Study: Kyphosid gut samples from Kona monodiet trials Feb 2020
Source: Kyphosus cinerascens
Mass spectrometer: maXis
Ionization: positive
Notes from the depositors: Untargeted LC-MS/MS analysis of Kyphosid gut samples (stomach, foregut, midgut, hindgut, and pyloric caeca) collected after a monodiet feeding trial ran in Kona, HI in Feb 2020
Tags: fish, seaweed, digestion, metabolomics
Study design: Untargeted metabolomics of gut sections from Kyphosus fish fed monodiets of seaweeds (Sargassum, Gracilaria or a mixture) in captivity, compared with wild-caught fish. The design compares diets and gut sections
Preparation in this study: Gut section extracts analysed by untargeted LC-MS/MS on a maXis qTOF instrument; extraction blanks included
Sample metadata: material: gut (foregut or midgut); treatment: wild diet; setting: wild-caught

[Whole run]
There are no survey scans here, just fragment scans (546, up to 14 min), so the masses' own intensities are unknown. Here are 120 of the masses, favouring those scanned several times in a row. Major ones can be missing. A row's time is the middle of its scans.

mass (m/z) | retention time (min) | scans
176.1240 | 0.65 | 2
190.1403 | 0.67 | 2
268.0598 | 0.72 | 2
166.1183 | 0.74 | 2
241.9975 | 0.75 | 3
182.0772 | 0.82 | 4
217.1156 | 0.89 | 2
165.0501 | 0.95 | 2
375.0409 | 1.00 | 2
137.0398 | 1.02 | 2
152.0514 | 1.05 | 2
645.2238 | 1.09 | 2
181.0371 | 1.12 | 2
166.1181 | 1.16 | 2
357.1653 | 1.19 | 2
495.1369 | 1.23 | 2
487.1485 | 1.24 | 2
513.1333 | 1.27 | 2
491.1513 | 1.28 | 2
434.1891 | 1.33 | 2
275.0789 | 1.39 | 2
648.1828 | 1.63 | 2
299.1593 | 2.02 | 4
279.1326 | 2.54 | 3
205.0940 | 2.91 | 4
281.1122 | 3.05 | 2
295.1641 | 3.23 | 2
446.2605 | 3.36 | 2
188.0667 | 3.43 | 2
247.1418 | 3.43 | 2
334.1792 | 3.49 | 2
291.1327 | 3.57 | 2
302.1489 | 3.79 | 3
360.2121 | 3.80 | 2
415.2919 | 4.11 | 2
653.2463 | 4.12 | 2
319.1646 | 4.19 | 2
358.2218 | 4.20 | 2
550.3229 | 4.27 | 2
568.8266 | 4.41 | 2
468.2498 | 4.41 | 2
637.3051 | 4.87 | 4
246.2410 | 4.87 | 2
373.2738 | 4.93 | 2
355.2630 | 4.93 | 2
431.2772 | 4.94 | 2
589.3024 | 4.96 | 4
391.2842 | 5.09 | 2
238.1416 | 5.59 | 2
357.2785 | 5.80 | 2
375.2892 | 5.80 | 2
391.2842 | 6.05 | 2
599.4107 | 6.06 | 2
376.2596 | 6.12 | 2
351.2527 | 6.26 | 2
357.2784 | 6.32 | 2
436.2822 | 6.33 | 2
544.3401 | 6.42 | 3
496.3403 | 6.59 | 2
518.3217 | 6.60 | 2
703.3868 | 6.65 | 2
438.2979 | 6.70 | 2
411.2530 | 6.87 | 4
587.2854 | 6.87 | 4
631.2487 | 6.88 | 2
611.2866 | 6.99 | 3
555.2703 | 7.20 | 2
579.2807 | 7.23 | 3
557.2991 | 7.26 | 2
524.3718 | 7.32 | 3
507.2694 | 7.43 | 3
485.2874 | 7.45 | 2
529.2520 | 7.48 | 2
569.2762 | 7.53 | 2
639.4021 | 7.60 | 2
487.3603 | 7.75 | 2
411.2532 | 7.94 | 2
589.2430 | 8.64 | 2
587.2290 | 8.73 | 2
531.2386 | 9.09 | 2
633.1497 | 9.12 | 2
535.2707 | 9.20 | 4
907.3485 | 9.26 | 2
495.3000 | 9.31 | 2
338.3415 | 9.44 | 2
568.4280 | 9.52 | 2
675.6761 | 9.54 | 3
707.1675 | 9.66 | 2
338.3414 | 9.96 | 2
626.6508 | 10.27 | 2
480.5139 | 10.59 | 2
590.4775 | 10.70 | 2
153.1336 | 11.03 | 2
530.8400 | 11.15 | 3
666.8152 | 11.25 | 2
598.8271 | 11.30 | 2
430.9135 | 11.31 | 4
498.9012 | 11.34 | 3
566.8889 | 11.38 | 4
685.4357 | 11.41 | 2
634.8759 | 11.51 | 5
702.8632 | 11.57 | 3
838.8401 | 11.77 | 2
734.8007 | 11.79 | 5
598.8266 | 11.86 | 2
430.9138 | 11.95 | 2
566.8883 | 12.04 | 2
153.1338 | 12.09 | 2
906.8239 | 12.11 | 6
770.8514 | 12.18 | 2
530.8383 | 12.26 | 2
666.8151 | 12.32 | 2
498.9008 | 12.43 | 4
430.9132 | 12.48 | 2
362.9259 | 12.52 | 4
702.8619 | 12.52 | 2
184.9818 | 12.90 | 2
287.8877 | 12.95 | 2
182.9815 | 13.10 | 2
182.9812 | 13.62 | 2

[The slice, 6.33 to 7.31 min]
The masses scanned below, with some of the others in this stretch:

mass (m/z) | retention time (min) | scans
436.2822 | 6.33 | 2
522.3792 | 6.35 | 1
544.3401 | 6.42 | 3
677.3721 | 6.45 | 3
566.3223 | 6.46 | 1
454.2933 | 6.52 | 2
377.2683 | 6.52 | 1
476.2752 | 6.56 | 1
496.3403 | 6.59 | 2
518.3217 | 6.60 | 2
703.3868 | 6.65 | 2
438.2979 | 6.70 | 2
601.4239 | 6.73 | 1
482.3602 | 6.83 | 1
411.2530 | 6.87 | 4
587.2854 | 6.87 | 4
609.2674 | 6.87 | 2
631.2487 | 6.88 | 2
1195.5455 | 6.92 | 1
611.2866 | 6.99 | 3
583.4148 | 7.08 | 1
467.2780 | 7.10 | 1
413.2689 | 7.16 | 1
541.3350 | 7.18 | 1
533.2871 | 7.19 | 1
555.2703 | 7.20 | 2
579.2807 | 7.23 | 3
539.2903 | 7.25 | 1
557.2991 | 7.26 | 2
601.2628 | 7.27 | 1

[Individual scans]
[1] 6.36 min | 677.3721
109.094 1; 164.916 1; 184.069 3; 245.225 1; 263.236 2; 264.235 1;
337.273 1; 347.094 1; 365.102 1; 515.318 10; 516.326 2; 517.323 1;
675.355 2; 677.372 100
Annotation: Tentative composition C31H58NaO14+.
Assigned peaks:
677.372 precursor
515.318 C25H48NaO9+ (loss of C6H10O5)
347.094 C12H20NaO10+
263.236 C18H31O+

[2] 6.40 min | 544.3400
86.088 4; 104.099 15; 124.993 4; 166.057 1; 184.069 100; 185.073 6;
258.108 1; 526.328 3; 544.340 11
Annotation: The ion is C28H51NO7P+. A better scan would help confirm this.

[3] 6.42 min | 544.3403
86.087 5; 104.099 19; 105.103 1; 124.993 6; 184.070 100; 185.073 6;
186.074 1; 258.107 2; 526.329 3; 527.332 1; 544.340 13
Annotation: The ion is C28H51NO7P+. A better scan would help confirm this.

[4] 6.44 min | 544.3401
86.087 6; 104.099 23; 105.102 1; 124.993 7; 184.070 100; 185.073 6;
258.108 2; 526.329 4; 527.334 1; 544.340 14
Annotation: The ion is C28H51NO7P+. A better scan would help confirm this.

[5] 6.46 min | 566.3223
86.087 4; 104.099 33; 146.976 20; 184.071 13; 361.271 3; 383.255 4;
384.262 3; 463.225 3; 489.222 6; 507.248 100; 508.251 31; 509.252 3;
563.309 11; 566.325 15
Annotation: Likely the lipid LPC 20:4 (C28H50NO7P, [M+Na]+). A better scan would help confirm this.
Assigned peaks:
566.325 precursor
507.248 C25H41NaO7P+ (loss of C3H9N)

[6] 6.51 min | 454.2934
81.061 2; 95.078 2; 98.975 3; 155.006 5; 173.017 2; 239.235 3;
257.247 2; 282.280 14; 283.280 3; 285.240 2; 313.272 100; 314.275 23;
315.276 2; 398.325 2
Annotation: [M+H]+ of LPE 16:0, C21H44NO7P (rule-based lipid annotation).
Assigned peaks:
313.272 C19H37O3+ (loss of C2H8NO4P)
282.280 C18H36NO+ (loss of C3H9O6P)

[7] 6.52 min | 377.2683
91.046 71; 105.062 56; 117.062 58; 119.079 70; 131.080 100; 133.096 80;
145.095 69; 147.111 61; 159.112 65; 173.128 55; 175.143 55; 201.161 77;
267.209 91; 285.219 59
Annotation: The ion is C23H37O4+. Some main peaks are unassigned, so the spectrum may be mixed.

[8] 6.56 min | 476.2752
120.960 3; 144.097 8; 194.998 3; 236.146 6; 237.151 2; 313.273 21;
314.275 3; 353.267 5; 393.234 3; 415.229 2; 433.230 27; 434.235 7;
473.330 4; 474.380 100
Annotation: Comes out with scan 6, and together they fit one molecule, C21H44NO7P, as [M+H]+ there and [M+Na]+ here. So this ion is probably C21H44NNaO7P+.

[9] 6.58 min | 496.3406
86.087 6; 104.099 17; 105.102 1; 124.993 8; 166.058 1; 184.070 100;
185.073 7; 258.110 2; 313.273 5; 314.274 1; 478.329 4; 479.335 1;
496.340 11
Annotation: The ion is C24H51NO7P+. A better scan would help confirm this.

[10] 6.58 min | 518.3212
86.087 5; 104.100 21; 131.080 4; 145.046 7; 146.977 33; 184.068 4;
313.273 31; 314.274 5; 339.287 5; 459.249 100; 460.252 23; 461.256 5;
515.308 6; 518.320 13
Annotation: A weak lead: LPC 16:0, C24H50NO7P, [M+Na]+.
Assigned peaks:
518.320 precursor
459.249 C21H41NaO7P+ (loss of C3H9N)
339.287 C19H40NaO3+ (loss of C5H10NO4P)
313.273 C19H37O3+

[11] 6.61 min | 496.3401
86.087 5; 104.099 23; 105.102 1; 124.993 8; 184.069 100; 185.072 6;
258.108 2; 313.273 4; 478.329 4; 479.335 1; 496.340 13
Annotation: Appears at about the same time as scan 10, and together they fit one molecule, C24H50NO7P, as [M+Na]+ there and [M+H]+ here. The ion is then C24H51NO7P+.

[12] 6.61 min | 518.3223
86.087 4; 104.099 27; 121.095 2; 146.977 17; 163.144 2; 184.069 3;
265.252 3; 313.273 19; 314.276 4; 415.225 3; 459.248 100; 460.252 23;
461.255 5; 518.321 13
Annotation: A weak lead: LPC 16:0, C24H50NO7P, [M+Na]+.
Assigned peaks:
459.248 C21H41NaO7P+ (loss of C3H9N)
313.273 C19H37O3+

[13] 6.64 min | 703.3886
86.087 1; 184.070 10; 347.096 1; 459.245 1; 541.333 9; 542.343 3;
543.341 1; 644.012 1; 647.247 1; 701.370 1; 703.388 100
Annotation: Mass differences fit C6H10O5 to 541.333. Tentative formulas, best first: C33H60NaO14+, score 0.36. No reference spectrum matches.

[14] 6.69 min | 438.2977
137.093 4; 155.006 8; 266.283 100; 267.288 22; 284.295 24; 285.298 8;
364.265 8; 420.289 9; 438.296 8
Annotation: Tentative composition C21H45NO6P+. A better scan would help confirm this.

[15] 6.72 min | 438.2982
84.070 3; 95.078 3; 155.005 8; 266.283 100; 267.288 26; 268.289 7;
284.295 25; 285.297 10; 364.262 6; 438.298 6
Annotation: Tentative composition C21H45NO6P+. A better scan would help confirm this.

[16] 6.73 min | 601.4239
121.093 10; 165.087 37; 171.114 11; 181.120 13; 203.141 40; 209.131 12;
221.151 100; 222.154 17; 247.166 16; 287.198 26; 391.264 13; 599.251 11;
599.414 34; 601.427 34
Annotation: Tentative composition C40H57O4+. A better scan would help confirm this. Some main peaks are unassigned, so the spectrum may be mixed.

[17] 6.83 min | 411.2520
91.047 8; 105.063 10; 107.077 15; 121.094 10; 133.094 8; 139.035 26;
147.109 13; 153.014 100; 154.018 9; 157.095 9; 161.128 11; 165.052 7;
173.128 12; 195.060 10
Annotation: Tentative composition C26H35O4+. A better scan would help confirm this. Some main peaks are unassigned, so the spectrum may be mixed.

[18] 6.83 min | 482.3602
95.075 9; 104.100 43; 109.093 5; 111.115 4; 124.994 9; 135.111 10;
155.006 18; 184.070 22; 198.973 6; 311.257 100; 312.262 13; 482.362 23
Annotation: The ion is C24H53NO6P+. A better scan would help confirm this.

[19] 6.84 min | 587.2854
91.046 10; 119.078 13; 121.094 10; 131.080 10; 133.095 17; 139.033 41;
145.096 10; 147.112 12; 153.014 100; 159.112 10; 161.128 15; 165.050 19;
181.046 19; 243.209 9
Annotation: Tentative composition C32H43O10+. A better scan would help confirm this. Some main peaks are unassigned, so the spectrum may be mixed.

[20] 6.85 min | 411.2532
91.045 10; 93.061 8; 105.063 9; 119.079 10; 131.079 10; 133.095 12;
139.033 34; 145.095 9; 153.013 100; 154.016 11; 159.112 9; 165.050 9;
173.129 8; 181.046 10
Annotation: The ion is C26H35O4+. A better scan would help confirm this. Some main peaks are unassigned, so the spectrum may be mixed.

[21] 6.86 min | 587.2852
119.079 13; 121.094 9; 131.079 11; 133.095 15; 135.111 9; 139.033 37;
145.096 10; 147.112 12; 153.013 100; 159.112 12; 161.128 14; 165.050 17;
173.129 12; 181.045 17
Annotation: Tentative composition C32H43O10+. A better scan would help confirm this. Some main peaks are unassigned, so the spectrum may be mixed.

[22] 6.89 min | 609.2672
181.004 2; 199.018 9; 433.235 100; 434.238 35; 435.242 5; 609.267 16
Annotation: C32H42NaO10+; most likely C32H42O10 as [M+Na]+. No structure assigned.
Assigned peaks:
609.267 precursor
433.235 C26H34NaO4+ (loss of C6H8O6)

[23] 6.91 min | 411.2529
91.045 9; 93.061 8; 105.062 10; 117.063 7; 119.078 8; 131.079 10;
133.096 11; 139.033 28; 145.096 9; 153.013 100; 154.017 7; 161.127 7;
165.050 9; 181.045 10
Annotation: The ion is C26H35O4+. A better scan would help confirm this. Some main peaks are unassigned, so the spectrum may be mixed.

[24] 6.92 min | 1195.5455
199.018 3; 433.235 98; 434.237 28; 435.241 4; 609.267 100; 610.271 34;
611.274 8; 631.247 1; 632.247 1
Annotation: Appears at about the same time as scan 22, and the two masses fit one molecule, C32H42O10, as [M+Na]+ there and [2M+Na]+ here. That would make the ion C64H84NaO20+.

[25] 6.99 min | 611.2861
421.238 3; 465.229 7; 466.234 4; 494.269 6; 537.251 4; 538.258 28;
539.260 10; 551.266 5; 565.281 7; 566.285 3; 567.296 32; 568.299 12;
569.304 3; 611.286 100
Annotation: C35H39N4O6+; most likely C35H38N4O6 as [M+H]+. No structure assigned. Likely class: Tetrapyrroles and derivatives.
Assigned peaks:
611.286 precursor
567.296 C34H39N4O4+ (loss of CO2)
565.281 C34H37N4O4+ (loss of CH2O2)
551.266 C33H35N4O4+ (loss of C2H4O2)
538.258 C34H36NO5+ (loss of CH3N3O)
537.251 C32H33N4O4+ (loss of C3H6O2)
494.269 C33H36NO3+ (loss of C2H3N3O3)
466.234 C26H32N3O5+ (loss of C9H7NO)
465.229 C29H29N4O2+ (loss of C6H10O4)

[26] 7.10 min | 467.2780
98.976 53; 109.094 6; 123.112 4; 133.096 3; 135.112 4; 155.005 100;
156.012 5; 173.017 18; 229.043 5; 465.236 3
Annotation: C22H44O8P+; most likely C22H43O8P as [M+H]+. No structure assigned. Likely class: Glycerophospholipids. A better scan would help confirm this.

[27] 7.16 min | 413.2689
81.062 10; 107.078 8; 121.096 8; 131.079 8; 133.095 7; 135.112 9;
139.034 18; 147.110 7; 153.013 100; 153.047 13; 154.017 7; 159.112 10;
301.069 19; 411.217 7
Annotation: The ion is C26H37O4+. A better scan would help confirm this. Some main peaks are unassigned, so the spectrum may be mixed.

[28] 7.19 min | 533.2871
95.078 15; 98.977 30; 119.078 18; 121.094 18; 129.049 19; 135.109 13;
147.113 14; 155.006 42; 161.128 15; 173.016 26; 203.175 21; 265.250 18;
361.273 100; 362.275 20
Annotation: Tentative composition C26H46O9P+. A better scan would help confirm this.

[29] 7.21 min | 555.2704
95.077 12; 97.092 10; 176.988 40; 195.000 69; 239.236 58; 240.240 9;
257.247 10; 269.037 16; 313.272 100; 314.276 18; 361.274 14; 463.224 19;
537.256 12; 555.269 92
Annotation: A weak lead: LPG 20:4, C26H45O9P, [M+Na]+.
Assigned peaks:
555.269 precursor
361.274 C23H37O3+ (loss of C3H8NaO6P)
313.272 C19H37O3+
257.247 C16H33O2+
239.236 C16H31O+

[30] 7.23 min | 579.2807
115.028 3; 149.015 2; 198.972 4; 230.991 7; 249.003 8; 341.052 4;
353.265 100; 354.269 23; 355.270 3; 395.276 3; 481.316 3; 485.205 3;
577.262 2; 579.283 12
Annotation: Likely the lipid SQMG 16:0 (C25H48O11S, [M+Na]+).
Assigned peaks:
579.283 precursor
353.265 C19H38NaO4+

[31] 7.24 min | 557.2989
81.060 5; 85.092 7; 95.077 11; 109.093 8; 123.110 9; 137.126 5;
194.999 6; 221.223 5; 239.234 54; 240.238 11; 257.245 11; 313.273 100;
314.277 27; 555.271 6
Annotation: Comes out with scan 30, and the two masses fit one molecule, C25H48O11S, as [M+Na]+ there and [M+H]+ here. So this ion is probably C25H49O11S+.

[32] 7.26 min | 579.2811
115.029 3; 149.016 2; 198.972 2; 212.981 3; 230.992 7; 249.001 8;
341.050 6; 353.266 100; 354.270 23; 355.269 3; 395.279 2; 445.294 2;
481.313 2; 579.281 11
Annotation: Likely the lipid SQMG 16:0 (C25H48O11S, [M+Na]+).
Assigned peaks:
579.281 precursor
353.266 C19H38NaO4+
341.050 C9H18NaO10S+

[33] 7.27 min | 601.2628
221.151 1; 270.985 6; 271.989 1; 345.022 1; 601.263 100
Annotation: Appears at about the same time as scan 30, and the two masses fit one molecule, C25H48O11S, as [M+Na]+ there and [M+2Na-H]+ here. From this scan alone: Tentative composition C30H42NaO11+. A better scan would help confirm this.
Assigned peaks:
601.263 precursor
345.022 C14H10NaO9+
221.151 C12H22NaO2+

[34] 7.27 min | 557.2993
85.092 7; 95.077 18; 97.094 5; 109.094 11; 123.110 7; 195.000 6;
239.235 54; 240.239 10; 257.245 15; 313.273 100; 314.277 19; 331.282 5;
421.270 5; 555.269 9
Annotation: Appears at about the same time as scan 30, and the two masses fit one molecule, C25H48O11S, as [M+Na]+ there and [M+H]+ here. The ion is then C25H49O11S+.

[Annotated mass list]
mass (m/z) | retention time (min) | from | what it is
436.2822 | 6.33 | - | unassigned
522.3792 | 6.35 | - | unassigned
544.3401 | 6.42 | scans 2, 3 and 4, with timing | probably [M+H]+ of the molecule that gives 566.3223 (likely LPC 20:4)
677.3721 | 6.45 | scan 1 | tentatively C31H58NaO14+
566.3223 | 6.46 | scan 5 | likely LPC 20:4, C28H50NO7P [M+Na]+
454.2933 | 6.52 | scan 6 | LPE 16:0, C21H44NO7P [M+H]+
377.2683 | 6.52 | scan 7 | probably C23H37O4+ (the spectrum may be mixed)
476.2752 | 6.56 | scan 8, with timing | probably [M+Na]+ of the molecule that gives 454.2933 (LPE 16:0)
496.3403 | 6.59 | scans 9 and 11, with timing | probably [M+H]+ of the molecule that gives 518.3217 (tentatively LPC 16:0)
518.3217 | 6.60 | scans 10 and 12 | tentatively LPC 16:0, C24H50NO7P [M+Na]+
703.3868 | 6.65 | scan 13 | unassigned
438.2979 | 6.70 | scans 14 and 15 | tentatively C21H45NO6P+
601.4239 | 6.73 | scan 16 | tentatively C40H57O4+ (the spectrum may be mixed)
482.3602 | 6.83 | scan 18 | probably C24H53NO6P+
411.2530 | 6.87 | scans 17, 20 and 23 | tentatively C26H35O4+ (the spectrum may be mixed)
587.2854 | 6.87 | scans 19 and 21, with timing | probably [M+H]+ of the molecule that gives 609.2674 (C32H42O10)
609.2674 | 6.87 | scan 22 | probably C32H42O10 [M+Na]+
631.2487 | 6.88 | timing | probably [M+2Na-H]+ of the molecule that gives 609.2674 (C32H42O10)
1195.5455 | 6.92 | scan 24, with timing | probably [2M+Na]+ of the molecule that gives 609.2674 (C32H42O10)
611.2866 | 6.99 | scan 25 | probably C35H38N4O6 [M+H]+
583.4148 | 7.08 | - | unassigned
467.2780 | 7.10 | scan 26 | probably C22H43O8P [M+H]+
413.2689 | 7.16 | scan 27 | probably C26H37O4+ (the spectrum may be mixed)
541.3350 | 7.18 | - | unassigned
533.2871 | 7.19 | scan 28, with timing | probably [M+H]+ of the molecule that gives 555.2703 (tentatively LPG 20:4)
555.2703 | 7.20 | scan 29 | tentatively LPG 20:4, C26H45O9P [M+Na]+
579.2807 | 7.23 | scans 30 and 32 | likely SQMG 16:0, C25H48O11S [M+Na]+
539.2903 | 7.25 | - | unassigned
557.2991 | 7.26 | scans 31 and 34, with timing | probably [M+H]+ of the molecule that gives 579.2807 (likely SQMG 16:0)
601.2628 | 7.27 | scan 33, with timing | tentatively C30H42NaO11+, though it may just be [M+2Na-H]+ of the molecule that gives 579.2807 (likely SQMG 16:0)

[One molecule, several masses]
- At 6.46 min, 2 masses probably come from one molecule, likely LPC 20:4 (C28H50NO7P): 566.3223 [M+Na]+ and 544.3401 [M+H]+.
- At 6.52 min, 2 masses probably come from one molecule, LPE 16:0 (C21H44NO7P): 454.2933 [M+H]+ and 476.2752 [M+Na]+.
- At 6.60 min, 2 masses probably come from one molecule, tentatively LPC 16:0 (C24H50NO7P): 518.3217 [M+Na]+ and 496.3403 [M+H]+.
- At 6.87 min, 4 masses probably come from one molecule, C32H42O10: 609.2674 [M+Na]+, 587.2854 [M+H]+, 631.2487 [M+2Na-H]+ and 1195.5455 [2M+Na]+.
- At 7.20 min, 2 masses probably come from one molecule, tentatively LPG 20:4 (C26H45O9P): 555.2703 [M+Na]+ and 533.2871 [M+H]+.
- At 7.23 min, 2 masses probably come from one molecule, likely SQMG 16:0 (C25H48O11S): 579.2807 [M+Na]+ and 557.2991 [M+H]+.